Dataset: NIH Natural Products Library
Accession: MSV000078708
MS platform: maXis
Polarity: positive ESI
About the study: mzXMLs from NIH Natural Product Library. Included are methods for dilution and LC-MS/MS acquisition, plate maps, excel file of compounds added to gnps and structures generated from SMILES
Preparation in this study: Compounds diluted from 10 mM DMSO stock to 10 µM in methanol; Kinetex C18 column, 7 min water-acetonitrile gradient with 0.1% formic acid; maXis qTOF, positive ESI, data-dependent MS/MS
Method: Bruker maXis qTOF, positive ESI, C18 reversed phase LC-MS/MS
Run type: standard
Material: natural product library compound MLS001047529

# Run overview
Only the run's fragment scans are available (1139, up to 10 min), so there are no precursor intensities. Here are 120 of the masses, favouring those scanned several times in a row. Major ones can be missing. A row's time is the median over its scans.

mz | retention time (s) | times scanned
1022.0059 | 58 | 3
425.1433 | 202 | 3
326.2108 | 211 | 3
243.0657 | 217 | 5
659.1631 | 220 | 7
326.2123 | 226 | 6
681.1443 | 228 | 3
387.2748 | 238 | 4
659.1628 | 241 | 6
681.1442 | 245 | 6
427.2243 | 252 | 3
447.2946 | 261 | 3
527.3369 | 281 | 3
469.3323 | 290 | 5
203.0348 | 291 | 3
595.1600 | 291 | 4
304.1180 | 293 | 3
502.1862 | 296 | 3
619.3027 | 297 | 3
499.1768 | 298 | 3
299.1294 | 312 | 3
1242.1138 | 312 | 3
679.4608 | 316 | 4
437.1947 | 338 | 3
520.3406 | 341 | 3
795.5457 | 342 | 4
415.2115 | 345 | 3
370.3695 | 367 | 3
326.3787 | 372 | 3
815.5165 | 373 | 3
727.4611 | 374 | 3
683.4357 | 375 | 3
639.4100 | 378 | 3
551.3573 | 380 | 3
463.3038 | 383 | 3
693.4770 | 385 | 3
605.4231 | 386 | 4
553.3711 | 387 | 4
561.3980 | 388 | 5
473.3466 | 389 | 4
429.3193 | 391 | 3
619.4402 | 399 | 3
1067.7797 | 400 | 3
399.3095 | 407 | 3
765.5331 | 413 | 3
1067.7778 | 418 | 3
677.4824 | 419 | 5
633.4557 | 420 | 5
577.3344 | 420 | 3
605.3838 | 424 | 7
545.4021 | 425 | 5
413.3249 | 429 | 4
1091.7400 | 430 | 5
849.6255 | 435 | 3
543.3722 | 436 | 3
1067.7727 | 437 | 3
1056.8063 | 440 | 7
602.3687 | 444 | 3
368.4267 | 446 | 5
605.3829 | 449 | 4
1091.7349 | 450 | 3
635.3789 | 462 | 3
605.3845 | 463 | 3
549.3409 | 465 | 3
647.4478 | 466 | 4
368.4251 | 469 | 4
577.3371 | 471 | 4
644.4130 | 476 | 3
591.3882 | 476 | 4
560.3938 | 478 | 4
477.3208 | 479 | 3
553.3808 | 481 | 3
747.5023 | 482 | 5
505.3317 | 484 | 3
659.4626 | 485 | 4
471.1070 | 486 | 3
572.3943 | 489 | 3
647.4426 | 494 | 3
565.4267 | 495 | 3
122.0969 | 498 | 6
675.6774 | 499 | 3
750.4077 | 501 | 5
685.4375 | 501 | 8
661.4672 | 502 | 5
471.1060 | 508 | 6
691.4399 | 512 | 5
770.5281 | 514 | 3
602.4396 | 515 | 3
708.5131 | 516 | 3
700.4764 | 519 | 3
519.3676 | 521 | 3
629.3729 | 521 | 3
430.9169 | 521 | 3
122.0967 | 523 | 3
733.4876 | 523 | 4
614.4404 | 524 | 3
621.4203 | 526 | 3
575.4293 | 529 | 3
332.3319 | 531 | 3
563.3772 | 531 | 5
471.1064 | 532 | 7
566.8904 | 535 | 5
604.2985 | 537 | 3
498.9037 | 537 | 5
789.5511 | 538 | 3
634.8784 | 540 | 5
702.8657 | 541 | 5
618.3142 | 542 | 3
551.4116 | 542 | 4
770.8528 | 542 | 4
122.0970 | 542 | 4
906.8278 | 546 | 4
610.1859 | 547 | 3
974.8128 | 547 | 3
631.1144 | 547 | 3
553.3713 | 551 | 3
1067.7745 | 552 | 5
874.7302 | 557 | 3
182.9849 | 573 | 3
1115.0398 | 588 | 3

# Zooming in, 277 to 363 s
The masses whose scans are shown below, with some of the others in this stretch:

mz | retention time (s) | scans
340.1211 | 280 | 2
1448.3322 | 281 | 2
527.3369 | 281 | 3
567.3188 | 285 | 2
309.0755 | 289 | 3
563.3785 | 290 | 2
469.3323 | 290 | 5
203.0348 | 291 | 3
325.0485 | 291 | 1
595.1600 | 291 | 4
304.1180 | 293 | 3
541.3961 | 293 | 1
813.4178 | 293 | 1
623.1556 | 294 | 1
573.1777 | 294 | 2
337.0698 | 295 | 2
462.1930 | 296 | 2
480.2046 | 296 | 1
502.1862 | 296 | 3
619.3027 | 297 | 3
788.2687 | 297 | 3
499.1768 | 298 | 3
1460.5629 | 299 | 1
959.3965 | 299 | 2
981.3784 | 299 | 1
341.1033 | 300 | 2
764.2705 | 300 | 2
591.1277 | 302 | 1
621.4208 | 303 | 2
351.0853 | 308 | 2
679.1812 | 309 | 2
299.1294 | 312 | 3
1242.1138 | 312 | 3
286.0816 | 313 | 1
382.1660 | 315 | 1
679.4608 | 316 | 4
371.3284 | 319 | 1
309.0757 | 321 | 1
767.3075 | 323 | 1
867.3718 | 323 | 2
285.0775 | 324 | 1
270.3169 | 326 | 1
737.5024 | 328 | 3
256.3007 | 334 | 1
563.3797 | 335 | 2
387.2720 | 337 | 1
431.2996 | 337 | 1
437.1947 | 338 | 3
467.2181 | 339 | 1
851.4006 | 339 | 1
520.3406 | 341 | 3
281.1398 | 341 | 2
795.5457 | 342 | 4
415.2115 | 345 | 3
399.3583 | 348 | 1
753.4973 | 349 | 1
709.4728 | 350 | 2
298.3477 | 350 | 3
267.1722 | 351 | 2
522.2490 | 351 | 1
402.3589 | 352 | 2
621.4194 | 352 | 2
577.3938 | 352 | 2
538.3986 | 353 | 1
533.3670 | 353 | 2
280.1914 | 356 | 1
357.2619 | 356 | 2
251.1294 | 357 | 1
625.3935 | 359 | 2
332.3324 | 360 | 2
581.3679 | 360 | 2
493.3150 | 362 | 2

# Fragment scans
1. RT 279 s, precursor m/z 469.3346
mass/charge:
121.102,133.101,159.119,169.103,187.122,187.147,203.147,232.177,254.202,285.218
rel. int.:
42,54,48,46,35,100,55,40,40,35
Best ion formula, uncertain: C30H45O4+. A better scan would help confirm this. Some main peaks are unassigned, so the spectrum may be mixed.

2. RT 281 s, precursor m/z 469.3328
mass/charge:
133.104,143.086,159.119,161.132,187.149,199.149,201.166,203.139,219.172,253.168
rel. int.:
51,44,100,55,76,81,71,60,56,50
Best ion formula, uncertain: C30H45O4+. A better scan would help confirm this. Some main peaks are unassigned, so the spectrum may be mixed.

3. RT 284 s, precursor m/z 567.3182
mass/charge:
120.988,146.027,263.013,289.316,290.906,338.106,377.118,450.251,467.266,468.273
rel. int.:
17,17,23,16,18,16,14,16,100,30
[M+Na]+ of C29H44N4O6; a weak lead is COc1ccc(CNC(=O)C(NC(=O)C2CCN(C(=O)C3CCCN3C(=O)OC(C)(C)C)CC2)C(C)C)cc1 or something close to it. Another ion of the same compound would help confirm this. Confidence 0.65.

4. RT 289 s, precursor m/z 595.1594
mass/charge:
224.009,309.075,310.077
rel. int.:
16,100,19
The ion is C32H28NaO10+. Confidence 0.97. Likely class: Coumarins and derivatives.

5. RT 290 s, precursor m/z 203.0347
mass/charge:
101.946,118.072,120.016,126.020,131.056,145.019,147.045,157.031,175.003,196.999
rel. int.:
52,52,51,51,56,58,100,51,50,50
Best ion formula, uncertain: C11H7O4+. May be an in-source fragment. Some main peaks are unassigned, so the spectrum may be mixed.

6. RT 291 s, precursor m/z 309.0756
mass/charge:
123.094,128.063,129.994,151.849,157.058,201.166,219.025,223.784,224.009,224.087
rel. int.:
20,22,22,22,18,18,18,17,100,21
Best ion formula, uncertain: C16H14NaO5+. Another ion of the same compound would help confirm this. Some main peaks are unassigned, so the spectrum may be mixed.

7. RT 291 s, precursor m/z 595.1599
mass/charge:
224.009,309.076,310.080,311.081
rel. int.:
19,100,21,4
The ion is C32H28NaO10+. Confidence 0.97. Likely class: Coumarins and derivatives.

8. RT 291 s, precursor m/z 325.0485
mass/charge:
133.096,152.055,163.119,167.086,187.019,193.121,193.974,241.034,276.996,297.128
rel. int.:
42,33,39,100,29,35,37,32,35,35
Best ion formula, uncertain: C16H14KO5+. Another ion of the same compound would help confirm this. Some main peaks are unassigned, so the spectrum may be mixed.

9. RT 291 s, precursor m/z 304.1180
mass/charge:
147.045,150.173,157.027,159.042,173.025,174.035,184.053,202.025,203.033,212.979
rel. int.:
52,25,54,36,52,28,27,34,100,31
The ion is C16H18NO5+. Confidence 0.93. Likely class: Coumarins and derivatives.
Fragment ions: 203.033 = C11H7O4+ (loss of C5H11NO); 147.045 = C9H7O2+ (loss of C7H11NO3)

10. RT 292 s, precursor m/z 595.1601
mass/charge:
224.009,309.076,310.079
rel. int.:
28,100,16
The ion is C32H28NaO10+. Confidence 0.97.

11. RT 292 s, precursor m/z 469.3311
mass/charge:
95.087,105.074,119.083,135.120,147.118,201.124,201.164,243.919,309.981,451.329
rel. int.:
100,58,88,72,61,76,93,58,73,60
Best ion formula, uncertain: C30H45O4+. Some main peaks are unassigned, so the spectrum may be mixed.

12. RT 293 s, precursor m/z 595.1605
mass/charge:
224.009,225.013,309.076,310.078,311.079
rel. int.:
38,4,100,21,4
The ion is C32H28NaO10+. Confidence 0.97.

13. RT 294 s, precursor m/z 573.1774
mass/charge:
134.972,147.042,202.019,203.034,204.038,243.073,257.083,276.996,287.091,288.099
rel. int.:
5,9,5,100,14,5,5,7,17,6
Best ion formula, uncertain: C32H29O10+. Another ion of the same compound would help confirm this. Confidence 0.76.
Fragment ions: 287.091 = C16H15O5+; 257.083 = C15H13O4+; 243.073 = C7H15O9+; 203.034 = C11H7O4+

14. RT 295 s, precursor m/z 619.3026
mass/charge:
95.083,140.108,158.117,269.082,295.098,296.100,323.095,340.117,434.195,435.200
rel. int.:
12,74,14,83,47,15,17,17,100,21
Tentative formulas, best first: C35H43N2O8+ 0.10.

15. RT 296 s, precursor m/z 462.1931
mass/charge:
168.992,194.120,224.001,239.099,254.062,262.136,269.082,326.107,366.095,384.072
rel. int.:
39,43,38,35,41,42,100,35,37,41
Best ion formula, uncertain: C27H28NO6+. Another ion of the same compound would help confirm this. Confidence 0.75.
Fragment ions: 366.095 = C20H16NO6+ (loss of C7H12); 269.082 = C16H13O4+ (loss of C11H15NO2); 194.120 = C11H16NO2+

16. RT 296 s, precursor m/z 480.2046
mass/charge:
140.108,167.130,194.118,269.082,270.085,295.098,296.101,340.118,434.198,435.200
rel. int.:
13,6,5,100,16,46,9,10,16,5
Level 2: C27H29NO7 | [M+H]+ | COc1ccc(-c2cc(=O)oc3cc(OC(C)C(=O)NCC4CCC(C(=O)O)CC4)ccc23)cc1.
Fragment ions: 434.198 = C26H28NO5+ (loss of CH2O2); 340.118 = C19H18NO5+ from *NC(=O)C(C)Oc1ccc2c(-c3ccc(OC)cc3)cc(=O)oc2c1; 295.098 = C18H15O4+ from *C(C)Oc1ccc2c(-c3ccc(OC)cc3)cc(=O)oc2c1; 269.082 = C16H13O4+ from *Oc1ccc2c(-c3ccc(OC)cc3)cc(=O)oc2c1; 194.118 = C11H16NO2+; 140.108 = C8H14NO+

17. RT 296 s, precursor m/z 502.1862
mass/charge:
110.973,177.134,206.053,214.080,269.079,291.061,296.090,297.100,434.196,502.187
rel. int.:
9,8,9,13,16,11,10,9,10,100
Comes out with scan 16, and the two masses fit one molecule, C27H29NO7, as [M+H]+ there and [M+Na]+ here. [M+Na]+ of C27H29NO7; best candidate, uncertain: COc1ccc(-c2cc(=O)oc3cc(OC(C)C(=O)NCC4CCC(C(=O)O)CC4)ccc23)cc1. Another ion of the same compound would help confirm this. Confidence 0.54.
Fragment ions: 502.187 = C27H29NNaO7+ (precursor); 297.100 = C14H17O7+; 291.061 = C16H12NaO4+

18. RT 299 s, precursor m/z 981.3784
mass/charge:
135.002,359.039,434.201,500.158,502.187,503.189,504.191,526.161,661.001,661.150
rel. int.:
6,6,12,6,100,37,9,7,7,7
Appears at about the same time as scan 16, and together they fit one molecule, C27H29NO7, as [M+H]+ there and [2M+Na]+ here. [2M+Na]+ of C27H29NO7; best candidate, uncertain: COc1ccc(-c2cc(=O)oc3cc(OC(C)C(=O)NCC4CCC(C(=O)O)CC4)ccc23)cc1. Another ion of the same compound would help confirm this. Confidence 0.54.

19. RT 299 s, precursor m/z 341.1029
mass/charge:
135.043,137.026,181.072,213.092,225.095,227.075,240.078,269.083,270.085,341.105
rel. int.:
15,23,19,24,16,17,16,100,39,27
Likely formula C19H16O6 ([M+H]+, ion C19H17O6+). Confidence 0.75.
Fragment ions: 341.105 = C19H17O6+ (precursor); 269.083 = C16H13O4+ (loss of C3H4O2); 213.092 = C14H13O2+ (loss of C5H4O4); 135.043 = C8H7O2+
Structure candidates for C19H16O6 [M+H]+, most likely first: 2-[4-(4-methoxyphenyl)-2-oxochromen-7-yl]oxypropanoic acid, COc1ccc(-c2cc(=O)oc3cc(OC(C)C(=O)O)ccc23)cc1, p=0.38; 3-[3-(4-methoxyphenyl)-4-oxochromen-7-yl]oxypropanoic acid, COc1ccc(-c2coc3cc(OCCC(=O)O)ccc3c2=O)cc1, p=0.03; other, p=0.59

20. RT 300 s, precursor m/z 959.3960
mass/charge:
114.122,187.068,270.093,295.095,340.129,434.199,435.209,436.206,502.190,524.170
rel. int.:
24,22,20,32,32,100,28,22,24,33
Likely formula C27H29NO7 ([2M+H]+, ion C54H59N2O14+). Another ion of the same compound would help confirm this. Confidence 0.73.
Fragment ions: 270.093 = C19H12NO+

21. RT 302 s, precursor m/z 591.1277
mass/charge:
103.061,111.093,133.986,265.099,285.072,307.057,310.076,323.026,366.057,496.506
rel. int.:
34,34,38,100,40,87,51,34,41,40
Best ion formula, uncertain: C32H24NaO10+. Another ion of the same compound would help confirm this.

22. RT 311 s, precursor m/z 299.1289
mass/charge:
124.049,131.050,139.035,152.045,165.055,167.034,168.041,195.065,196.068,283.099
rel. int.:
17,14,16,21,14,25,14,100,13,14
Likely formula C18H18O4 ([M+H]+, ion C18H19O4+). Confidence 0.77. Likely class: Linear 1,3-diarylpropanoids.
Fragment ions: 283.099 = C17H15O4+ (loss of CH4); 195.065 = C10H11O4+ (loss of C8H8); 167.034 = C8H7O4+ (loss of C10H12); 165.055 = C9H9O3+ (loss of C9H10O); 131.050 = C9H7O+ (loss of C9H12O3)

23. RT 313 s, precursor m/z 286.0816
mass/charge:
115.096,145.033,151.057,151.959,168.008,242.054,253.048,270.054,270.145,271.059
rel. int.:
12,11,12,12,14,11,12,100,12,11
Tentative formulas, best first: C14H12N3O4+ 0.29.

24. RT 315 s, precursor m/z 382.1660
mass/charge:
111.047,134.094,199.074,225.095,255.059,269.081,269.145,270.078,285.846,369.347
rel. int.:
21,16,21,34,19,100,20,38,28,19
Best ion formula, uncertain: C22H24NO5+. Confidence 0.63.
Fragment ions: 270.078 = C15H12NO4+ (loss of C7H12O); 269.081 = C16H13O4+ (loss of C6H11NO); 199.074 = C13H11O2+ (loss of C9H13NO3)
Structure candidates for C22H20O5 [M+NH4]+, most likely first: 4-(4-methoxyphenyl)-7-(2-oxocyclohexyl)oxychromen-2-one, COc1ccc(-c2cc(=O)oc3cc(OC4CCCCC4=O)ccc23)cc1, p=0.11; other, p=0.89

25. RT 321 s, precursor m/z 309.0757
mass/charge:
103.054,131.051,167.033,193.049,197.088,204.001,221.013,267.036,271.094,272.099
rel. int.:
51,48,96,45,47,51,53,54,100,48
Best ion formula, uncertain: C16H14NaO5+. Another ion of the same compound would help confirm this.

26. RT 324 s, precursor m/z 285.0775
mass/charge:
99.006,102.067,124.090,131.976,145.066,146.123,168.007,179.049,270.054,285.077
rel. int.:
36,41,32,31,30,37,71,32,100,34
Best ion formula, uncertain: C16H13O5+. Confidence 0.61.
Fragment ions: 285.077 = C16H13O5+ (precursor); 179.049 = C13H7O+ (loss of C3H6O4); 145.066 = C10H9O+ (loss of C6H4O4)

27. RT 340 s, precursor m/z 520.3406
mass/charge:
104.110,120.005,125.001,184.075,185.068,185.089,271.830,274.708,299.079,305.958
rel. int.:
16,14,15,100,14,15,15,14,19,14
A weak lead: LPC 18:2, C26H50NO7P, [M+H]+.

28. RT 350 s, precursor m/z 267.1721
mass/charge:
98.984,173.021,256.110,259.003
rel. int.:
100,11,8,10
The ion is C12H28O4P+. Confidence 0.99.
Fragment ions: 98.984 = H4O4P+ (loss of C12H24)
Structure candidates for C12H27O4P [M+H]+, most likely first: Tributyl phosphate, CCCCOP(=O)(OCCCC)OCCCC, p=0.30; Triisobutyl phosphate, CC(C)COP(=O)(OCC(C)C)OCC(C)C, p=0.05; other, p=0.65

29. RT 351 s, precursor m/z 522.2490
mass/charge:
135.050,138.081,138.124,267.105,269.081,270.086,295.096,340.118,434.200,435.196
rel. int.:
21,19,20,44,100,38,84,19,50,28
Best ion formula, uncertain: C30H36NO7+. Confidence 0.88.
Fragment ions: 434.200 = C26H28NO5+ (loss of C4H8O2); 340.118 = C19H18NO5+ (loss of C11H18O2); 295.096 = C18H15O4+; 269.081 = C16H13O4+

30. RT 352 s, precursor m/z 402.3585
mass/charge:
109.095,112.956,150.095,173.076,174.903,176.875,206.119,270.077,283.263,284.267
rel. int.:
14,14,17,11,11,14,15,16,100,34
Best ion formula, uncertain: C23H48NO4+. A better scan would help confirm this. Some main peaks are unassigned, so the spectrum may be mixed.

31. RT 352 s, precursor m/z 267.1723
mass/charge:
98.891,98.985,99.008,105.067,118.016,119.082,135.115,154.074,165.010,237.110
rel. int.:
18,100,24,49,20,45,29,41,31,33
The ion is C12H28O4P+. A better scan would help confirm this.

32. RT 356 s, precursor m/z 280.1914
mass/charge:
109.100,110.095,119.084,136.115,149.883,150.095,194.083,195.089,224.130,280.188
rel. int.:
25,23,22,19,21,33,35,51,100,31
Best ion formula, uncertain: C16H26NO3+. Confidence 0.88.
Fragment ions: 224.130 = C12H18NO3+ (loss of C4H8); 194.083 = C10H12NO3+ (loss of C6H14); 119.084 = C9H11+ (loss of C7H15NO3); 110.095 = C7H12N+ (loss of C9H14O3); 109.100 = C8H13+ (loss of C8H13NO3)

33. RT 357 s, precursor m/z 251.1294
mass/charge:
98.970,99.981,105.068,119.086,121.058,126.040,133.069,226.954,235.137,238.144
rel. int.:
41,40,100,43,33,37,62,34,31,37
Best ion formula, uncertain: C14H19O4+. A better scan would help confirm this. Some main peaks are unassigned, so the spectrum may be mixed.

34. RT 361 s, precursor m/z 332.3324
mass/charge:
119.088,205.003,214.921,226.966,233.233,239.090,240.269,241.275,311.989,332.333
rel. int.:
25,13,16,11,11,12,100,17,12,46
[M]+ of C23H42N; a weak lead is Benzyl-dimethyl-tetradecylammonium, CCCCCCCCCCCCCC[N+](C)(C)Cc1ccccc1 or something close to it.

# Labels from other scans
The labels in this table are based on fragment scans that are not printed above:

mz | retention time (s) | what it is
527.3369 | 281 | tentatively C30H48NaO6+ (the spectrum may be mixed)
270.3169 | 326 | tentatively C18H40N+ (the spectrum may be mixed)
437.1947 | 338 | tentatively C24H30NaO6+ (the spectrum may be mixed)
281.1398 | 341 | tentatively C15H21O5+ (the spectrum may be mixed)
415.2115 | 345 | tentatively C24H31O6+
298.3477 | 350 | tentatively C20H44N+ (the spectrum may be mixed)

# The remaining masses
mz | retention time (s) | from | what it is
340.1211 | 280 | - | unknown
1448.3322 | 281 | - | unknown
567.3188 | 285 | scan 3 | tentatively COc1ccc(CNC(=O)C(NC(=O)C2CCN(C(=O)C3CCCN3C(=O)OC(C)(C)C)CC2)C(C)C)cc1 or an isomer, C29H44N4O6 [M+Na]+
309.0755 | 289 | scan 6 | tentatively C16H14NaO5+ (the spectrum may be mixed)
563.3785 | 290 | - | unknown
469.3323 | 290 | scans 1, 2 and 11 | tentatively C30H45O4+ (the spectrum may be mixed)
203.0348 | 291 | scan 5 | tentatively C11H7O4+ (the spectrum may be mixed)
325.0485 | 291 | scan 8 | tentatively C16H14KO5+ (the spectrum may be mixed)
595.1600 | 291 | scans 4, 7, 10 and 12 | C32H28NaO10+
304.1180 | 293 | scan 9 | C16H18NO5+
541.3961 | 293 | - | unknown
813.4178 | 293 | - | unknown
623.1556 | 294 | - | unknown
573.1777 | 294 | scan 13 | tentatively C32H29O10+
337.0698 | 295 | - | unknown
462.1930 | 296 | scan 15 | tentatively C27H28NO6+
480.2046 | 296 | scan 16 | putatively COc1ccc(-c2cc(=O)oc3cc(OC(C)C(=O)NCC4CCC(C(=O)O)CC4)ccc23)cc1, C27H29NO7 [M+H]+
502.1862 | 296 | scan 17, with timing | probably [M+Na]+ of the molecule that gives 480.2046 (C27H29NO7)
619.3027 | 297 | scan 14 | unknown
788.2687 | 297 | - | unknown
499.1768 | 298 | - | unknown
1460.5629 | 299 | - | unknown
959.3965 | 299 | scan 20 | probably C27H29NO7 [2M+H]+
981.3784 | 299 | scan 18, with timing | probably [2M+Na]+ of the molecule that gives 480.2046 (C27H29NO7)
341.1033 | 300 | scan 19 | probably C19H16O6 [M+H]+
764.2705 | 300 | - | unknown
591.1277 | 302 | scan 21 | tentatively C32H24NaO10+
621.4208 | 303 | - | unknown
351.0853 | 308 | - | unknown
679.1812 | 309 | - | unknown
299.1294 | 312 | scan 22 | probably C18H18O4 [M+H]+
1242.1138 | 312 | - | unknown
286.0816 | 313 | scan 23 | unknown
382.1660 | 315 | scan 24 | tentatively C22H24NO5+
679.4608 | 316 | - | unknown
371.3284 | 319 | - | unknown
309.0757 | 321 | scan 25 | tentatively C16H14NaO5+
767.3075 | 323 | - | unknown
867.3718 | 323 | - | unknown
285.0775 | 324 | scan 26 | tentatively C16H13O5+
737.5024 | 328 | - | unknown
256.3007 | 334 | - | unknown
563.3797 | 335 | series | probably a PEG-type polymer or detergent, in a series 44.026 Da apart in neutral mass
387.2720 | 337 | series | probably a PEG-type polymer or detergent, in a series 44.026 Da apart in neutral mass
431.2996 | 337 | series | probably a PEG-type polymer or detergent, in a series 44.026 Da apart in neutral mass
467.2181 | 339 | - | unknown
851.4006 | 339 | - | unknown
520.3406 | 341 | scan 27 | tentatively LPC 18:2, C26H50NO7P [M+H]+
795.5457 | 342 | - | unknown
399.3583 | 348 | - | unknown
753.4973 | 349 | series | probably a PEG-type polymer or detergent, in a series 44.026 Da apart in neutral mass
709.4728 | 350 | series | probably a PEG-type polymer or detergent, in a series 44.026 Da apart in neutral mass
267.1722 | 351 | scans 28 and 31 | C12H28O4P+
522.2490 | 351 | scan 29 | tentatively C30H36NO7+
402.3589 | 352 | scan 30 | tentatively C23H48NO4+ (the spectrum may be mixed)
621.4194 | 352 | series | probably a PEG-type polymer or detergent, in a series 44.026 Da apart in neutral mass
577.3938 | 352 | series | probably a PEG-type polymer or detergent, in a series 44.026 Da apart in neutral mass
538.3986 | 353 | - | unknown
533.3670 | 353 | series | probably a PEG-type polymer or detergent, in a series 44.026 Da apart in neutral mass
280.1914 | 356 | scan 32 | tentatively C16H26NO3+
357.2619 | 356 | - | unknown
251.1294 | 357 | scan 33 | tentatively C14H19O4+ (the spectrum may be mixed)
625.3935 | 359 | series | probably a PEG-type polymer or detergent, in a series 44.026 Da apart in neutral mass
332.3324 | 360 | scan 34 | tentatively Benzyl-dimethyl-tetradecylammonium or an isomer, C23H42N [M]+, usually a lab contaminant
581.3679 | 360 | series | probably a PEG-type polymer or detergent, in a series 44.026 Da apart in neutral mass
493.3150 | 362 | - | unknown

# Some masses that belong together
- At 296 s, 3 masses probably come from one molecule, putatively COc1ccc(-c2cc(=O)oc3cc(OC(C)C(=O)NCC4CCC(C(=O)O)CC4)ccc23)cc1 (C27H29NO7): 480.2046 [M+H]+, 502.1862 [M+Na]+ and 981.3784 [2M+Na]+.